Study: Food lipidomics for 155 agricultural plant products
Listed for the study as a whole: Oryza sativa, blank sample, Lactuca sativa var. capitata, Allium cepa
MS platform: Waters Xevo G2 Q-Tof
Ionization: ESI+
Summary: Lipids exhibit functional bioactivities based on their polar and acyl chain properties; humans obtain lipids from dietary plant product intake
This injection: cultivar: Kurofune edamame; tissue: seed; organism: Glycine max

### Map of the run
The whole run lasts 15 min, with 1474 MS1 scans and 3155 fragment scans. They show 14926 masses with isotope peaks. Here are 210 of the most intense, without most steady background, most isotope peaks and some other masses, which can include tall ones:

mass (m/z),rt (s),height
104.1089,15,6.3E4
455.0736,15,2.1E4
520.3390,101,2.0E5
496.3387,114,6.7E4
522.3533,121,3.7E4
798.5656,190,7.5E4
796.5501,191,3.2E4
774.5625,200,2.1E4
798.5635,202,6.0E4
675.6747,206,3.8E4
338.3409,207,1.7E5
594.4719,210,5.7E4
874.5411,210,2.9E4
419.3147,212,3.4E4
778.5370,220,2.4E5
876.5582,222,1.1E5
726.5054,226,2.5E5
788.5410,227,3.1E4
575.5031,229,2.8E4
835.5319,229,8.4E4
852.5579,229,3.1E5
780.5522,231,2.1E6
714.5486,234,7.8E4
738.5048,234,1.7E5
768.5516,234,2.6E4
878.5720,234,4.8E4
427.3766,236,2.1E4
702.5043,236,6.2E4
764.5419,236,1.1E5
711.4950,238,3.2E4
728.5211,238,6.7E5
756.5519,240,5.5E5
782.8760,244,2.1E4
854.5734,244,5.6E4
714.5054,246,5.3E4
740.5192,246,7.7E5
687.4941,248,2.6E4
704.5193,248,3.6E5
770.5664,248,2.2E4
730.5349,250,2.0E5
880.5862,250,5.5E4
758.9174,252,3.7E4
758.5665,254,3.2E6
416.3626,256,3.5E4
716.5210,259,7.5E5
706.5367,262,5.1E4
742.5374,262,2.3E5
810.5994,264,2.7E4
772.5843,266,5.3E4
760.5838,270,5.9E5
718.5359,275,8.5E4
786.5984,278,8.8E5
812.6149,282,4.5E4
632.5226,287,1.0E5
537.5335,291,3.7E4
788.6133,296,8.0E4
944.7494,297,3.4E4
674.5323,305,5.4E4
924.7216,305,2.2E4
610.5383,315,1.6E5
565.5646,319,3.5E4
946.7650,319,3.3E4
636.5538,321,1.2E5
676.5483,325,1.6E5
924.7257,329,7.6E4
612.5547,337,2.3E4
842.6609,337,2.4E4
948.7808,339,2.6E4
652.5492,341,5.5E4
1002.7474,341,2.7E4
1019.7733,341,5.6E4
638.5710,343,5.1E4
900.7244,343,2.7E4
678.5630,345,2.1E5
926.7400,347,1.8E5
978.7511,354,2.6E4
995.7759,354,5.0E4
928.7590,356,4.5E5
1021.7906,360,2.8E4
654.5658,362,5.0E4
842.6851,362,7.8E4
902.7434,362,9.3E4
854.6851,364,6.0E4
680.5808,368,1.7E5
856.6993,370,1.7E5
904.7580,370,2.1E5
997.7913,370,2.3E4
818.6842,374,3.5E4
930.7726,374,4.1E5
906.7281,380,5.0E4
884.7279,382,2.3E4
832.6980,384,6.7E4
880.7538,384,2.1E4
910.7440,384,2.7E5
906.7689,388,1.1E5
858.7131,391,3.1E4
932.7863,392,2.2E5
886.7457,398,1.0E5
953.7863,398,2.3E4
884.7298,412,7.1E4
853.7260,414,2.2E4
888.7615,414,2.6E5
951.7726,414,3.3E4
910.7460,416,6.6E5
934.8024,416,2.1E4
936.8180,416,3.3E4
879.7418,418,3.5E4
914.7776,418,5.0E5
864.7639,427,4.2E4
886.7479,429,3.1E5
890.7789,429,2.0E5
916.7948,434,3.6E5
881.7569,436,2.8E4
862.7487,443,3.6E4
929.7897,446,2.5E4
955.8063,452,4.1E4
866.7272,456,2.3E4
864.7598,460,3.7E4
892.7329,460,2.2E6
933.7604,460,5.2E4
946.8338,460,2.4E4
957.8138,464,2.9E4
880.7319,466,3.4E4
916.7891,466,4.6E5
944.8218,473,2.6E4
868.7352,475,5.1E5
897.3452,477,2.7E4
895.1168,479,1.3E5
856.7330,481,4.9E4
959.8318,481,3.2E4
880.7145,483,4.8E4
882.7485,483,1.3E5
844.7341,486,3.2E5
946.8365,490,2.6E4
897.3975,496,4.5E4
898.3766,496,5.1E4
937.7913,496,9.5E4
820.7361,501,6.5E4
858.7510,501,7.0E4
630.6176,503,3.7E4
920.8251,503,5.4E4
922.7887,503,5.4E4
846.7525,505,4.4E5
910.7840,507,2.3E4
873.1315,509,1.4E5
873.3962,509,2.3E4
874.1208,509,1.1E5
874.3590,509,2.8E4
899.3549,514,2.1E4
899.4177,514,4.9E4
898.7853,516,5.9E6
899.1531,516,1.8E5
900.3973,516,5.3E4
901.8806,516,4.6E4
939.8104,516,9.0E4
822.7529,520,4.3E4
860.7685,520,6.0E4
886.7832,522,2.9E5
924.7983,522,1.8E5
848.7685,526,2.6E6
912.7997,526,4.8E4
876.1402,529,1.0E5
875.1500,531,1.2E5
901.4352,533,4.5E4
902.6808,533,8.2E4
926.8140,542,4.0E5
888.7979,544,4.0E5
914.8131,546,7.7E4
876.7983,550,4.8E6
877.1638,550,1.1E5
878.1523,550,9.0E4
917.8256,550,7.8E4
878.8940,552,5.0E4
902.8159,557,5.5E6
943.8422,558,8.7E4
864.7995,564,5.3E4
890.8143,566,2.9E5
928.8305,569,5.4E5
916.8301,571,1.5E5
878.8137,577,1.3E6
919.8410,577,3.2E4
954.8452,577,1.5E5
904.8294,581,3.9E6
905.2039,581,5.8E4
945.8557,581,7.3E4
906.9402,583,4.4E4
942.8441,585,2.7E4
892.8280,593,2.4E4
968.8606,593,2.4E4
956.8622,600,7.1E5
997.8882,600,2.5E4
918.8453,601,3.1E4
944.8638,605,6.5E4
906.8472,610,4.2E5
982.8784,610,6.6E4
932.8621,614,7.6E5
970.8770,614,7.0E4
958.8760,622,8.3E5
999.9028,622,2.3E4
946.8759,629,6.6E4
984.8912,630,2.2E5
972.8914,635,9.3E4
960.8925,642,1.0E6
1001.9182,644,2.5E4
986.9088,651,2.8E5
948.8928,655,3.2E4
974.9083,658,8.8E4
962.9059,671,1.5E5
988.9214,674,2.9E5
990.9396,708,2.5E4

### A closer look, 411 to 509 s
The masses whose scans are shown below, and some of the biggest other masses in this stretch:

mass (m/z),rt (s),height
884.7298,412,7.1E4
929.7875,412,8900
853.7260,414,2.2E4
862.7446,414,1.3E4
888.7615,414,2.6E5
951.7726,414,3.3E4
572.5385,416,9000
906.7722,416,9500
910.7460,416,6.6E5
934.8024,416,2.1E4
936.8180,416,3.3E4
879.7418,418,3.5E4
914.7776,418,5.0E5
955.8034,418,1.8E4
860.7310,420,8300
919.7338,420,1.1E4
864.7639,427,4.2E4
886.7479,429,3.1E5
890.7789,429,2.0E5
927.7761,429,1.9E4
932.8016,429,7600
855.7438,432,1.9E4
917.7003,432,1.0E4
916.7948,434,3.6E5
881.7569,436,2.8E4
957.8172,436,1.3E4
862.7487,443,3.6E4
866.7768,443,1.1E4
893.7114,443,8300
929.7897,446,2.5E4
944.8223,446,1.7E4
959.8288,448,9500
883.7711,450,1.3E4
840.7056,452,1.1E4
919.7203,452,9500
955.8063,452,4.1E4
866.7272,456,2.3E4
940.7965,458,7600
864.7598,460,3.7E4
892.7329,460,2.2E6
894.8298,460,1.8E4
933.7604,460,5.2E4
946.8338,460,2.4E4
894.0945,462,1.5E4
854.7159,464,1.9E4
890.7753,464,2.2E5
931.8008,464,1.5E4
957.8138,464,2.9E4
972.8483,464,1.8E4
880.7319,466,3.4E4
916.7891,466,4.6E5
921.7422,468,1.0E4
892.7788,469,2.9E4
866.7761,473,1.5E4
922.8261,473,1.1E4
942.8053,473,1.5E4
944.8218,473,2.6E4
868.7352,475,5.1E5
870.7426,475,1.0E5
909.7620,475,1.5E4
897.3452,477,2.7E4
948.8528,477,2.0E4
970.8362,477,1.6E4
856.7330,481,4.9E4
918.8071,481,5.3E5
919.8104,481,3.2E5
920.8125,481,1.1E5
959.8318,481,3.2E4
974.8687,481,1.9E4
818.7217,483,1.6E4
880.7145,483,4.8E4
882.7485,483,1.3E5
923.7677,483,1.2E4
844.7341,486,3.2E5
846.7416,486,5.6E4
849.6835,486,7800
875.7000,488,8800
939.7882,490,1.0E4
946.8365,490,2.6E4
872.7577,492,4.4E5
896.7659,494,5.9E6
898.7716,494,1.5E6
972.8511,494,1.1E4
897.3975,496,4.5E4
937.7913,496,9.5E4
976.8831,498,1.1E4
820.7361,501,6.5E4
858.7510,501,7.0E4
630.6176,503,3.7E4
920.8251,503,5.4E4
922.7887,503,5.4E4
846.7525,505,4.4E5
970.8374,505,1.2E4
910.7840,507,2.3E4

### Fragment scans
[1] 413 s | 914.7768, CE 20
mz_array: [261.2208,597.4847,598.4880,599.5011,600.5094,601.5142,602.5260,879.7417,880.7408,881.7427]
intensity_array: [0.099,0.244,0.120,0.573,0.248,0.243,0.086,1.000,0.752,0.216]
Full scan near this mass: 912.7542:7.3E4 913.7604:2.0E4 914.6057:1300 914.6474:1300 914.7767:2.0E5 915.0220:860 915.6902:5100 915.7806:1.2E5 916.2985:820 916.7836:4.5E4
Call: The ion is C57H104NO7+. Confidence 1.00. Class: Glycerolipids.
Annotated peaks:
  261.2208 = C18H29O+
  597.4847 = C39H65O4+
  599.5011 = C39H67O4+
  600.5094 = C39H68O4+•
  879.7417 = C57H99O6+ (loss of H2O + NH3)
  880.7408 = C56H98NO6+

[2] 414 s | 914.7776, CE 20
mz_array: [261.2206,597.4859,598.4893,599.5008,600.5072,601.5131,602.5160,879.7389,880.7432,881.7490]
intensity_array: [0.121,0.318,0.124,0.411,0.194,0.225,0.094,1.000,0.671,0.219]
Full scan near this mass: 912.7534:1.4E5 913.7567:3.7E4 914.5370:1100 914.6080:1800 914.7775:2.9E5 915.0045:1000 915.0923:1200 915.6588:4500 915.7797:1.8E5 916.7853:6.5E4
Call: The ion is C57H104NO7+. Confidence 0.98. Class: Glycerolipids.
Annotated peaks:
  261.2206 = C18H29O+
  597.4859 = C39H65O4+
  599.5008 = C39H67O4+
  879.7389 = C57H99O6+ (loss of H2O + NH3)
  880.7432 = C56H98NO6+

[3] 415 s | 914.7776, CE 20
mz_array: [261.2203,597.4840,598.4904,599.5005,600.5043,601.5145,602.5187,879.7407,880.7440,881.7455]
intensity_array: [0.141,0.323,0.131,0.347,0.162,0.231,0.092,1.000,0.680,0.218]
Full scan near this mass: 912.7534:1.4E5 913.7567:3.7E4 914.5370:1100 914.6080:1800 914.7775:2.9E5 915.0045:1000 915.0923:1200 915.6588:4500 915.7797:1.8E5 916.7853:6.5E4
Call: The ion is C57H104NO7+. Confidence 0.98. Class: Glycerolipids.
Annotated peaks:
  261.2203 = C18H29O+
  599.5005 = C39H67O4+
  879.7407 = C57H99O6+ (loss of H2O + NH3)
  880.7440 = C56H98NO6+

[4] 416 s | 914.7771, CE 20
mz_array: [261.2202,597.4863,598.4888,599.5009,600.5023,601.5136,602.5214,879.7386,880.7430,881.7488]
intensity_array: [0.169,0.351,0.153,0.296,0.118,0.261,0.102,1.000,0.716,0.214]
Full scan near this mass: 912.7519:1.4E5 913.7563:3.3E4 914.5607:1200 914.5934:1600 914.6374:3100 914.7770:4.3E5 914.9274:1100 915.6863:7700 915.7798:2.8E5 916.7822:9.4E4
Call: The ion is C57H104NO7+. Confidence 0.98. Class: Glycerolipids.
Annotated peaks:
  261.2202 = C18H29O+
  597.4863 = C39H65O4+
  599.5009 = C39H67O4+
  879.7386 = C57H99O6+ (loss of H2O + NH3)
  880.7430 = C56H98NO6+

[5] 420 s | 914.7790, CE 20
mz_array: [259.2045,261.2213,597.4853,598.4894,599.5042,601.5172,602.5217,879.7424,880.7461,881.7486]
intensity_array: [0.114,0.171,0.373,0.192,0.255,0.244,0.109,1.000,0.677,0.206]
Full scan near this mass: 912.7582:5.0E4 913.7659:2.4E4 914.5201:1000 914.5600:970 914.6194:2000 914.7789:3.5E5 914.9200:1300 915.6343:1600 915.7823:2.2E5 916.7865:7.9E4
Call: The ion is C57H104NO7+. Confidence 0.99. Class: Glycerolipids.
Annotated peaks:
  259.2045 = C18H27O+
  261.2213 = C18H29O+
  597.4853 = C39H65O4+
  599.5042 = C39H67O4+
  601.5172 = C39H69O4+
  879.7424 = C57H99O6+ (loss of H2O + NH3)

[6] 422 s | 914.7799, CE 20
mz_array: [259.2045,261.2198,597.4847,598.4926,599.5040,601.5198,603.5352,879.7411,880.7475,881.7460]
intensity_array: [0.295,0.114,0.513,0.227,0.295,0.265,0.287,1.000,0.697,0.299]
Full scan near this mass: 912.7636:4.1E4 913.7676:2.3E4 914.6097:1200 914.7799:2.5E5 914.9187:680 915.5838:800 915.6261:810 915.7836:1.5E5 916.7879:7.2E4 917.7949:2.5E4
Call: The ion is C57H104NO7+. Confidence 0.99. Class: Glycerolipids.
Annotated peaks:
  259.2045 = C18H27O+
  261.2198 = C18H29O+
  597.4847 = C39H65O4+
  598.4926 = C39H66O4+•
  599.5040 = C39H67O4+
  601.5198 = C39H69O4+
  603.5352 = C39H71O4+
  879.7411 = C57H99O6+ (loss of H2O + NH3)
  880.7475 = C57H100O6+•

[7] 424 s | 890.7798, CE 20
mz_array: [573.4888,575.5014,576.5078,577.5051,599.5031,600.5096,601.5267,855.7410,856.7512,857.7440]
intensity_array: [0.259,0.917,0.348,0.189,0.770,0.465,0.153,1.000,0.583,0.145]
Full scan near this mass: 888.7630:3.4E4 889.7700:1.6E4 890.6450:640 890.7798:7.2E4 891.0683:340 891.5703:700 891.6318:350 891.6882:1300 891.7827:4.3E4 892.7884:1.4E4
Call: Likely formula C55H100O7 ([M+NH4]+, ion C55H104NO7+). Confidence 0.96. Class: Glycerolipids.
Annotated peaks:
  573.4888 = C37H65O4+
  575.5014 = C37H67O4+
  600.5096 = C39H68O4+•
  855.7410 = C55H99O6+ (loss of H2O + NH3)
  856.7512 = C55H100O6+•

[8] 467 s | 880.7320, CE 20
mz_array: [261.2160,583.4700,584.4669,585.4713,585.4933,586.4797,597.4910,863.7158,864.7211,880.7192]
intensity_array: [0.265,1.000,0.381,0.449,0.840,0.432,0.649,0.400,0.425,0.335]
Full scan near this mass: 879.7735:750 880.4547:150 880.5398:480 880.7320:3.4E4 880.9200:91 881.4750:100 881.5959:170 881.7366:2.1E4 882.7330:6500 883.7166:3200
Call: The ion is C56H98NO6+. Confidence 0.96. Class: Glycerolipids.
Annotated peaks:
  583.4700 = C38H63O4+
  584.4669 = C37H62NO4+
  586.4797 = C37H64NO4+
  597.4910 = C39H65O4+
  863.7158 = C56H95O6+ (loss of NH3)
  864.7211 = C56H96O6+•

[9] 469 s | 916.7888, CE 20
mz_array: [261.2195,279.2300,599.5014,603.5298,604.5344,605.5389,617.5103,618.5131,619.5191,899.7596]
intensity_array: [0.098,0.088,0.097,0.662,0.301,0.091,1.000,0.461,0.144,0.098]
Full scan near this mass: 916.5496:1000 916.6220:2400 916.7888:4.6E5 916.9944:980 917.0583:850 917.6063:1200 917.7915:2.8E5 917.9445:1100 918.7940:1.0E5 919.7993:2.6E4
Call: Tentative composition C57H106NO7+.

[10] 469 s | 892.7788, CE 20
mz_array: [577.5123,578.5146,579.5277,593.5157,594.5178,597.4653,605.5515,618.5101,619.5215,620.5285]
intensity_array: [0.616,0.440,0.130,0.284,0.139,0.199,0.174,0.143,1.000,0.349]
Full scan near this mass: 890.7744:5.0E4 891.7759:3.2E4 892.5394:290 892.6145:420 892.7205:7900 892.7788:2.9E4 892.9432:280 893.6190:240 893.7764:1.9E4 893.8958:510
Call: Tentative composition C55H104NO7+. The selected precursor is its M+2 isotope peak.

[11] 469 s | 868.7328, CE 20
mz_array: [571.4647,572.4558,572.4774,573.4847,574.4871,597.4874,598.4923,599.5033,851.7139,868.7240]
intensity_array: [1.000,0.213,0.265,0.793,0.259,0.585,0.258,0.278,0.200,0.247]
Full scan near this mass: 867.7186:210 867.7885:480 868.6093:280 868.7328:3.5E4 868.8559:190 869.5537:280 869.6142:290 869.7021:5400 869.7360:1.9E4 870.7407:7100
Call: The ion is C55H98NO6+. Confidence 1.00. Class: Glycerolipids.
Annotated peaks:
  572.4774 = C37H64O4+•
  573.4847 = C37H65O4+
  597.4874 = C39H65O4+
  599.5033 = C39H67O4+
  851.7139 = C55H95O6+ (loss of NH3)

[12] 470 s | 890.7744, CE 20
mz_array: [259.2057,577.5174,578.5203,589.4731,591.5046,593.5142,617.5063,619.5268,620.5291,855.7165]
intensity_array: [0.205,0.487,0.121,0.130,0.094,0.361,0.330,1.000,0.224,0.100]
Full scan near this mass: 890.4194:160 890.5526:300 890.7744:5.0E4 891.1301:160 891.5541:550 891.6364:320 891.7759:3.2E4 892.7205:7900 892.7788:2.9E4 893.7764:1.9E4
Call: Tentative composition C55H104NO7+. This scan alone may not settle the call. Confidence 0.78.
Annotated peaks:
  259.2057 = C18H27O+
  577.5174 = C37H69O4+
  589.4731 = C36H63NO5+•
  593.5142 = C37H69O5+
  619.5268 = C39H71O5+

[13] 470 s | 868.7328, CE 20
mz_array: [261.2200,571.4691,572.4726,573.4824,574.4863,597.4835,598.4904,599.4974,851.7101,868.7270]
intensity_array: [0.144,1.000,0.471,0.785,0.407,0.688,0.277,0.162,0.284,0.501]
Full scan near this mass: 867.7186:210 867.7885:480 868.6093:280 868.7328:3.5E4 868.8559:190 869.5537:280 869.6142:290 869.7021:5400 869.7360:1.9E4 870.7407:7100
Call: Mass differences fit NH3 to 851.7101.

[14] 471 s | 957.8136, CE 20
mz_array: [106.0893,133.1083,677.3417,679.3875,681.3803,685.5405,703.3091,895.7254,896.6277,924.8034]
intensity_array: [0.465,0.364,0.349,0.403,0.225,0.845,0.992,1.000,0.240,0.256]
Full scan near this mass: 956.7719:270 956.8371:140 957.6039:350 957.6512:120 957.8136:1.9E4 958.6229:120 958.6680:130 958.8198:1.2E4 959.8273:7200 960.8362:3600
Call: The ion is C59H109N2O7+. Another ion of the same compound would help confirm this. Some main peaks are unassigned, so the spectrum may be mixed.

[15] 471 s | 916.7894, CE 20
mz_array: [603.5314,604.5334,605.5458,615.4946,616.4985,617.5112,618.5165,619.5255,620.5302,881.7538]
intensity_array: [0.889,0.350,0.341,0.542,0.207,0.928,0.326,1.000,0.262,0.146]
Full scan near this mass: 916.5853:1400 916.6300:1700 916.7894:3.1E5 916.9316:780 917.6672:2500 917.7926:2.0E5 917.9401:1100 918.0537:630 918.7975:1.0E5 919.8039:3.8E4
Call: The ion is C57H106NO7+. Confidence 0.97. Class: Glycerolipids. This scan alone may not settle the call.
Annotated peaks:
  603.5314 = C39H71O4+
  615.4946 = C39H67O5+
  617.5112 = C39H69O5+

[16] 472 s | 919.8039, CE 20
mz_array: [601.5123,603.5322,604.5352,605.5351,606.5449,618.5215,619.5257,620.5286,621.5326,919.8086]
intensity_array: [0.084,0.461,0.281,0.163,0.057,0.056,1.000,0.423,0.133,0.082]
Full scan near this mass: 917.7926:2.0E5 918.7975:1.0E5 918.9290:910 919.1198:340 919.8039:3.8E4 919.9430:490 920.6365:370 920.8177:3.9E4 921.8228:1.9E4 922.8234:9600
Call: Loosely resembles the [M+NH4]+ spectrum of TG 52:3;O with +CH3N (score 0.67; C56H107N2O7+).

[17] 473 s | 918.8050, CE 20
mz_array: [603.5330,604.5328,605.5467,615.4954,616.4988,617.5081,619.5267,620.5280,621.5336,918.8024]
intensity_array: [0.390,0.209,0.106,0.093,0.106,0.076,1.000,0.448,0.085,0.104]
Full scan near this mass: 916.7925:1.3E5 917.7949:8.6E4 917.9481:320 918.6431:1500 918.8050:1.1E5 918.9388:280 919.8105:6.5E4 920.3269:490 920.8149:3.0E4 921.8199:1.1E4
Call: Tentative composition C57H106NO7+. The selected precursor is its M+2 isotope peak. Confidence 0.84.

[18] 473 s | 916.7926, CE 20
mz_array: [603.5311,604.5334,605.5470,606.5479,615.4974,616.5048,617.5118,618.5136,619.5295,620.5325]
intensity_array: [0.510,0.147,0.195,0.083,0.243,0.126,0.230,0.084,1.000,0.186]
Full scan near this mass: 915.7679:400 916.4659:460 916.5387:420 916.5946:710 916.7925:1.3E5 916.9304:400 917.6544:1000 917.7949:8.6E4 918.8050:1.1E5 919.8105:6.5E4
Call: Tentative composition C57H106NO7+.
Annotated peaks:
  603.5311 = C39H71O4+
  605.5470 = C39H73O4+
  615.4974 = C39H67O5+
  616.5048 = C39H68O5+•
  617.5118 = C39H69O5+
  619.5295 = C39H71O5+

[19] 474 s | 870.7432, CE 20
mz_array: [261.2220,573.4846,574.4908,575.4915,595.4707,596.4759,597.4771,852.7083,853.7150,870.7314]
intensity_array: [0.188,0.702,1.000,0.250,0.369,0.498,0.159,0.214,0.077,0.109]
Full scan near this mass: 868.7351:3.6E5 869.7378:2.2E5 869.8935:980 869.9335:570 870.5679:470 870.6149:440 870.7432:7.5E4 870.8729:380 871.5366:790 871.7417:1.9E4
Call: The ion is C55H98NO6+. The selected precursor is its M+2 isotope peak.

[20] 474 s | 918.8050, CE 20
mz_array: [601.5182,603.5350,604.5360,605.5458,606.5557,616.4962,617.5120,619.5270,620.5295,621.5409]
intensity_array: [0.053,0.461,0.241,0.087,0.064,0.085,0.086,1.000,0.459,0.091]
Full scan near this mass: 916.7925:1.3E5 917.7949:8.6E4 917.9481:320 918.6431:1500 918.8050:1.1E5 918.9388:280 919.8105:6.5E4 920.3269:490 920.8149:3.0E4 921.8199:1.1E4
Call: Tentative composition C57H106NO7+.

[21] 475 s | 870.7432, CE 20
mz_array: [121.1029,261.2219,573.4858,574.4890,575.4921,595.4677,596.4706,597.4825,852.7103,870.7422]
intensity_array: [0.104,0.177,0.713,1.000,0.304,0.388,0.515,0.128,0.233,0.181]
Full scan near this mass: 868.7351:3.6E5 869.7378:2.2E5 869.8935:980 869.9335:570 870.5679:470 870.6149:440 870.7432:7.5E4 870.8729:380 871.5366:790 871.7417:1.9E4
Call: The ion is C55H98NO6+. The selected precursor is its M+2 isotope peak.

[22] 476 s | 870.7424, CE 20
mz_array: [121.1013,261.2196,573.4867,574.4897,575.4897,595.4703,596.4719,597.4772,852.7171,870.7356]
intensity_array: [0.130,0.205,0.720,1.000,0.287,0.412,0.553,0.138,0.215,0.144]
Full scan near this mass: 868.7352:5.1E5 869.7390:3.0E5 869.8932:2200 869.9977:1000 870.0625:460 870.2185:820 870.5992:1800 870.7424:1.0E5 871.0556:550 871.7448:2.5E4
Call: The ion is C55H98NO6+. The selected precursor is its M+2 isotope peak.

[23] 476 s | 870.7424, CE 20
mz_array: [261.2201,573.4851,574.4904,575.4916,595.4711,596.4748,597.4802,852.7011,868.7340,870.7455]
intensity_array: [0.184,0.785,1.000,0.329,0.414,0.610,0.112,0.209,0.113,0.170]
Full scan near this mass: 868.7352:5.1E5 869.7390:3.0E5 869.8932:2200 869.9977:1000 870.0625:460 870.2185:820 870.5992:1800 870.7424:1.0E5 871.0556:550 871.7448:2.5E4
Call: The ion is C55H98NO6+. The selected precursor is its M+2 isotope peak.

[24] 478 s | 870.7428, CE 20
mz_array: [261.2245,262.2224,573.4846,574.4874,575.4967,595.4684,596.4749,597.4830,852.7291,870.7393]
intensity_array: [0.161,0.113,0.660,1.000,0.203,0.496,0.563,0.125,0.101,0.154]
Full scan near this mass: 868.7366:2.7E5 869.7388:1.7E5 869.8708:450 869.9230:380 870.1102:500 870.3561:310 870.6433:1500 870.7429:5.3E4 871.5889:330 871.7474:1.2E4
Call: The ion is C55H98NO6+. The selected precursor is its M+2 isotope peak.

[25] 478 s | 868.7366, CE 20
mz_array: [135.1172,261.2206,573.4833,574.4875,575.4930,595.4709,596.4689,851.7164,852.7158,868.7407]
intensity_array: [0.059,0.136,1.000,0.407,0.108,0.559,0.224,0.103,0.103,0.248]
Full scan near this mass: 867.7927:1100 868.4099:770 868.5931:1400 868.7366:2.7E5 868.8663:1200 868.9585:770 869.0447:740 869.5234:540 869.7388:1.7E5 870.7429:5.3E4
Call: The ion is C55H98NO6+. This scan alone may not settle the call.

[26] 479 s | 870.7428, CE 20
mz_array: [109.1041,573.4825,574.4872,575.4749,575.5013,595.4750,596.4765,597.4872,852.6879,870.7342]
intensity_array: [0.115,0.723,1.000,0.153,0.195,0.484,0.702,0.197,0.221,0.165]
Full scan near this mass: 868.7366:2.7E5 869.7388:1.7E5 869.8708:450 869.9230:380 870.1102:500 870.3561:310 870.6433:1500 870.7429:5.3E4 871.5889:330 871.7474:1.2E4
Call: The ion is C55H98NO6+. The selected precursor is its M+2 isotope peak.

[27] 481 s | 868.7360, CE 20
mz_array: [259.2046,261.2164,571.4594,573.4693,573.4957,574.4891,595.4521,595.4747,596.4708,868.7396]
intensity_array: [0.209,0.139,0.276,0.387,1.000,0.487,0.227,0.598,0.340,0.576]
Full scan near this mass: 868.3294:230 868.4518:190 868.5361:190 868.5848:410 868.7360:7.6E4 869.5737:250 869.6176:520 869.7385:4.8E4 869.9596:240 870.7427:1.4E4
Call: The ion is C55H98NO6+. Confidence 0.96. Class: Glycerolipids. This scan alone may not settle the call.
Annotated peaks:
  259.2046 = C18H27O+
  571.4594 = C36H61NO4+•
  595.4747 = C39H63O4+
  596.4708 = C38H62NO4+
  868.7396 = C55H98NO6+ (precursor)

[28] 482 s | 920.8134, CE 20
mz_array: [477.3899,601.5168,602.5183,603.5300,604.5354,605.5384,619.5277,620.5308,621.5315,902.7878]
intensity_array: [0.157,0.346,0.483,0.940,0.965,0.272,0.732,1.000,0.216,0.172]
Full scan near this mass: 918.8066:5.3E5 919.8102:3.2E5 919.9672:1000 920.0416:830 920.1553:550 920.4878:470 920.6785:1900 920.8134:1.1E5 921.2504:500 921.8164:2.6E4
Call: Tentative composition C57H108NO7+. The selected precursor is its M+2 isotope peak.

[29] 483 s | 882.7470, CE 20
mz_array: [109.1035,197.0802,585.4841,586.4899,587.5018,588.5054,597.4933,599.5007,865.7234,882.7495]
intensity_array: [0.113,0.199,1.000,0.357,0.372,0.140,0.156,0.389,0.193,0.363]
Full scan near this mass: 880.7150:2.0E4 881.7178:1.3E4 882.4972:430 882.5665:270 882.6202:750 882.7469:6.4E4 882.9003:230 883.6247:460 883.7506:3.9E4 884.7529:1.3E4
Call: Level 3: TG 53:6 | C56H96O6 | [M+NH4]+.
Annotated peaks:
  197.0802 = C10H13O4+
  587.5018 = C38H67O4+
  599.5007 = C39H67O4+
  865.7234 = C56H97O6+ (loss of NH3)
  882.7495 = C56H100NO6+ (precursor)

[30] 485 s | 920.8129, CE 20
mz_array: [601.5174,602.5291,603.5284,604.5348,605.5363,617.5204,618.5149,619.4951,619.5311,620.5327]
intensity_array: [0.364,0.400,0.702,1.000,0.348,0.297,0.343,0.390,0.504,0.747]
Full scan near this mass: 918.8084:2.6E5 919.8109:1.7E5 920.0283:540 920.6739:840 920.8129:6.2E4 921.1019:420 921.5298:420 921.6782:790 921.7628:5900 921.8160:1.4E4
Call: Tentative composition C57H108NO7+. The selected precursor is its M+2 isotope peak.

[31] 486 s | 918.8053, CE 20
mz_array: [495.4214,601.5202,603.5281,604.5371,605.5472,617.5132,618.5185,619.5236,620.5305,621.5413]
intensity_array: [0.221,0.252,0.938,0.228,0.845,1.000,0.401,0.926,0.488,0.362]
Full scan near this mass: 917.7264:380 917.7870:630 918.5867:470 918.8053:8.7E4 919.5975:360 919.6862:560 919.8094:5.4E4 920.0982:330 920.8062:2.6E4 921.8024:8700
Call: Tentative composition C57H108NO7+.

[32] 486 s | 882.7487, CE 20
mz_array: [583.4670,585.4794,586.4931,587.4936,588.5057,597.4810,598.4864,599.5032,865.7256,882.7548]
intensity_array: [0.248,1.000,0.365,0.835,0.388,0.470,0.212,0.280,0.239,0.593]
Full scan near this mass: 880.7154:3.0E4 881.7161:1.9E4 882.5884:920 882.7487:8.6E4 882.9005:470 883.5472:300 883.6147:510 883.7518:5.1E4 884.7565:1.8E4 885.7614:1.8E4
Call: The ion is C56H100NO6+. This scan alone may not settle the call.

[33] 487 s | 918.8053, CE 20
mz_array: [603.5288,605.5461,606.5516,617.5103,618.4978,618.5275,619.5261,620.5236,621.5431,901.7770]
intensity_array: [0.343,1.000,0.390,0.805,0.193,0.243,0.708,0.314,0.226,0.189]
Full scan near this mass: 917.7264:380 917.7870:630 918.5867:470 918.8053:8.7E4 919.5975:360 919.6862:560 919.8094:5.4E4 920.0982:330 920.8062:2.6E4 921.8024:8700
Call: The ion is C57H108NO7+. Confidence 0.98. Class: Glycerolipids.
Annotated peaks:
  617.5103 = C39H69O5+
  618.5275 = C35H72NO7+
  619.5261 = C39H71O5+
  620.5236 = C38H70NO5+
  621.5431 = C39H73O5+

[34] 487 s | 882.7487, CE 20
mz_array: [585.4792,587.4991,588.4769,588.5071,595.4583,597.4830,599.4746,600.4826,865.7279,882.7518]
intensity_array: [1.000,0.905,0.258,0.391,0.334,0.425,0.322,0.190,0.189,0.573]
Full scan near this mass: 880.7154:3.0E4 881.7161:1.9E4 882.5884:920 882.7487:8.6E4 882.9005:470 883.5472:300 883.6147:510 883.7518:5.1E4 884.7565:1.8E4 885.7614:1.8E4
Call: The ion is C56H100NO6+. This scan alone may not settle the call.

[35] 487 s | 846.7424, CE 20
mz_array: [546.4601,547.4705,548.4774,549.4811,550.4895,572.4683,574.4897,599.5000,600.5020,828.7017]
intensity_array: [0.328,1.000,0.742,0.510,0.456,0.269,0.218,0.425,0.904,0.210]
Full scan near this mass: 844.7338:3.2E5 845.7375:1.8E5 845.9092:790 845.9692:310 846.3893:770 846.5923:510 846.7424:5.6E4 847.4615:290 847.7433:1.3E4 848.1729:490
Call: The ion is C53H98NO6+. Confidence 0.96. Class: Glycerolipids. The selected precursor is its M+2 isotope peak.

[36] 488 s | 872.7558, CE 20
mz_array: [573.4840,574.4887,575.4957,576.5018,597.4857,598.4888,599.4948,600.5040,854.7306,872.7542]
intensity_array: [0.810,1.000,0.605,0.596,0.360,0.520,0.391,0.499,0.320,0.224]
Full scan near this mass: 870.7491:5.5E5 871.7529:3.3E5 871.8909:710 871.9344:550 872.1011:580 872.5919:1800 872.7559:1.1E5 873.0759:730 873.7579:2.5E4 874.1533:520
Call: The ion is C55H100NO6+. The selected precursor is its M+2 isotope peak.

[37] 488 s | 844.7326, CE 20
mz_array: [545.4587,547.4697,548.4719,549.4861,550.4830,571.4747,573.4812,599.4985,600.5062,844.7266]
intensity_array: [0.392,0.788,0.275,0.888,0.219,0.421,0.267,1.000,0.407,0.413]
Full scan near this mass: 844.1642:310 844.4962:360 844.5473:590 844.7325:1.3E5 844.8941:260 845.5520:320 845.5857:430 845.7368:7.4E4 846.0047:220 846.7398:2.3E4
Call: The ion is C53H98NO6+. Confidence 0.99. Class: Glycerolipids.
Annotated peaks:
  545.4587 = C35H61O4+
  547.4697 = C35H63O4+
  549.4861 = C35H65O4+
  550.4830 = C34H64NO4+
  571.4747 = C37H63O4+

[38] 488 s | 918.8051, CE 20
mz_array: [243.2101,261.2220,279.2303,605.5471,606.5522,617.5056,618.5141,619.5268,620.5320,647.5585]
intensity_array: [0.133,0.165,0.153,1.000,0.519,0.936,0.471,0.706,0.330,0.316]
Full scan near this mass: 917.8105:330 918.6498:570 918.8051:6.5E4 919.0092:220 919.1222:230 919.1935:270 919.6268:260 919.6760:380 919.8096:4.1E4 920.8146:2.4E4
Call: The ion is C57H108NO7+. This scan alone may not settle the call.

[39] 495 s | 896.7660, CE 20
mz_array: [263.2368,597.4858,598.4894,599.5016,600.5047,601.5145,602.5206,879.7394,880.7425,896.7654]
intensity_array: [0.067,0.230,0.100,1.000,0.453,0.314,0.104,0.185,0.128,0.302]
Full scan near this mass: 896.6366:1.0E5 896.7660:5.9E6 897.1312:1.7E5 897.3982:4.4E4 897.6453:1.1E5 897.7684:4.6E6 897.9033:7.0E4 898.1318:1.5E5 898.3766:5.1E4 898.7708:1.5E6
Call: triacylglycerol; TG 54:6; C57H98O6; [M+NH4]+.
Annotated peaks:
  263.2368 = C18H31O+
  597.4858 = C39H65O4+
  599.5016 = C39H67O4+
  879.7394 = C57H99O6+ (loss of NH3)
  880.7425 = C56H98NO6+ (loss of CH4)
  896.7654 = C57H102NO6+ (precursor)

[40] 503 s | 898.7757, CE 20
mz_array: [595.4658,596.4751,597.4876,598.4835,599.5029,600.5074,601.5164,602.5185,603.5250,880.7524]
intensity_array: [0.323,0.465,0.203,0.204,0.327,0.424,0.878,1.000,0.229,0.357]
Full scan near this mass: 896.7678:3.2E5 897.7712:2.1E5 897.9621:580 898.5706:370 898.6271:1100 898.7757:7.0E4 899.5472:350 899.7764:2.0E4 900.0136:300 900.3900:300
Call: The ion is C57H102NO6+. The selected precursor is its M+2 isotope peak.

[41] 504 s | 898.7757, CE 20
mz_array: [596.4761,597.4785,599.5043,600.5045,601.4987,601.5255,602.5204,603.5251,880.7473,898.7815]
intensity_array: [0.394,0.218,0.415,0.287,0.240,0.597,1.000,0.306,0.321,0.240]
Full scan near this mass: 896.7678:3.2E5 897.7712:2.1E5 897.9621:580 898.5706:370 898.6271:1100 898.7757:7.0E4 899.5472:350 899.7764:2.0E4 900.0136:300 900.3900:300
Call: The ion is C57H102NO6+. The selected precursor is its M+2 isotope peak.

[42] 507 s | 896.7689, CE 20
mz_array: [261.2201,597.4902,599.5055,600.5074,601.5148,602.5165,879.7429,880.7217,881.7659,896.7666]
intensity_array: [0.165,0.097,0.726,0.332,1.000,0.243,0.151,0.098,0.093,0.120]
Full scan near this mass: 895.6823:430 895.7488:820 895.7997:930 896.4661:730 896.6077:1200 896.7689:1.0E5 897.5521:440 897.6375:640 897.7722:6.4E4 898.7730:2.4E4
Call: The ion is C57H102NO6+. This scan alone may not settle the call.

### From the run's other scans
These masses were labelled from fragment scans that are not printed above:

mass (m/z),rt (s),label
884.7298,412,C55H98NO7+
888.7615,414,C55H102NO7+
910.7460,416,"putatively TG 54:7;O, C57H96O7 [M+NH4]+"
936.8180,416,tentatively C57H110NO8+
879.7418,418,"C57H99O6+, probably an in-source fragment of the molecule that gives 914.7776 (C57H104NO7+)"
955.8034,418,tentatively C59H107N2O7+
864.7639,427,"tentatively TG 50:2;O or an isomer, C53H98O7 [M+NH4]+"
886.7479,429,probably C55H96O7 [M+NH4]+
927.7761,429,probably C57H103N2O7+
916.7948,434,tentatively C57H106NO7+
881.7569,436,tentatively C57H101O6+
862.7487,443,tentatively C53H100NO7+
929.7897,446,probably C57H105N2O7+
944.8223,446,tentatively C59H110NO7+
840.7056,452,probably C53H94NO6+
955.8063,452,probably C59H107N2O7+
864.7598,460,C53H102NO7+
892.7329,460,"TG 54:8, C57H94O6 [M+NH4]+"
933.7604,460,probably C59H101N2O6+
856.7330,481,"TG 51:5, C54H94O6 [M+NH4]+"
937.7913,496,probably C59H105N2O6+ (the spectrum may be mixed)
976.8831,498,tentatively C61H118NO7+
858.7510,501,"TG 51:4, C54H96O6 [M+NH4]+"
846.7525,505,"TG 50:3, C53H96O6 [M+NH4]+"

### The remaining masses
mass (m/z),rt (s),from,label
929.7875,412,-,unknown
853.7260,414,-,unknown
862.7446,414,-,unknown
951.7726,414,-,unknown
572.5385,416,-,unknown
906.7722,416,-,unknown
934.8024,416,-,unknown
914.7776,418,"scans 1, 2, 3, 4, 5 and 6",C57H104NO7+
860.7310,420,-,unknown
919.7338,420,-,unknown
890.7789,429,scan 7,probably C55H100O7 [M+NH4]+
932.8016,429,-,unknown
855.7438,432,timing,probably [M+H-H2O]+ of the molecule that gives 890.7789 (C55H100O7)
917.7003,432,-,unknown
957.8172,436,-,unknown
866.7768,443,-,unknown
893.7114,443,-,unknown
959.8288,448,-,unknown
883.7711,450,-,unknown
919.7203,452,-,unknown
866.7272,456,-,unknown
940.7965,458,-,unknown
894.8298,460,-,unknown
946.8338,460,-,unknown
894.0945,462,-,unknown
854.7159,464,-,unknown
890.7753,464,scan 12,tentatively C55H104NO7+
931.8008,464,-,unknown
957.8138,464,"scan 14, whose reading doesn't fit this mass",unknown
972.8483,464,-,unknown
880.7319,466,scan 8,C56H98NO6+
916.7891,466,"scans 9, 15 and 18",tentatively C57H106NO7+
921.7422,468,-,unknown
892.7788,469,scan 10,perhaps an isotope peak of C55H104NO7+
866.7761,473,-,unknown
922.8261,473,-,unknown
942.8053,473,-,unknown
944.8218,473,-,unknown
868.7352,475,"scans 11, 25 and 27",C55H98NO6+
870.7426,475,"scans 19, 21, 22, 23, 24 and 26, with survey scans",probably an isotope peak of 868.7352
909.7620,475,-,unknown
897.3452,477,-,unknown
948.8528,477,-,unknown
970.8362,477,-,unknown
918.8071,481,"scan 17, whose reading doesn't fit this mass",unknown
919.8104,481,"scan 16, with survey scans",probably an isotope peak of 918.8071
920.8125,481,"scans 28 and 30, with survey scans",probably an isotope peak of 918.8071
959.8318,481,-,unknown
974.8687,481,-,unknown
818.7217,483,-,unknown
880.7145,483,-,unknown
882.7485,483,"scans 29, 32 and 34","TG 53:6, C56H96O6 [M+NH4]+"
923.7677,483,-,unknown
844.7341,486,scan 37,C53H98NO6+
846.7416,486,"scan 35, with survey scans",probably an isotope peak of 844.7341
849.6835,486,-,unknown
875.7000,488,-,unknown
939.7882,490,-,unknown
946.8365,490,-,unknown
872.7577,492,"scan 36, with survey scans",probably an isotope peak of 870.7496
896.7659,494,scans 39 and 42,"TG 54:6, C57H98O6 [M+NH4]+"
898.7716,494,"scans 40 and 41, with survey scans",probably an isotope peak of 896.7659
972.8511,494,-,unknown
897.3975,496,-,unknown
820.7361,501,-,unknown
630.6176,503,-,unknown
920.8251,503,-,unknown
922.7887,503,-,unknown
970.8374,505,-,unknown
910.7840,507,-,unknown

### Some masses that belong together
- At 429 s, 2 masses probably come from one molecule, C55H100O7: 890.7789 [M+NH4]+ and 855.7438 [M+H-H2O]+.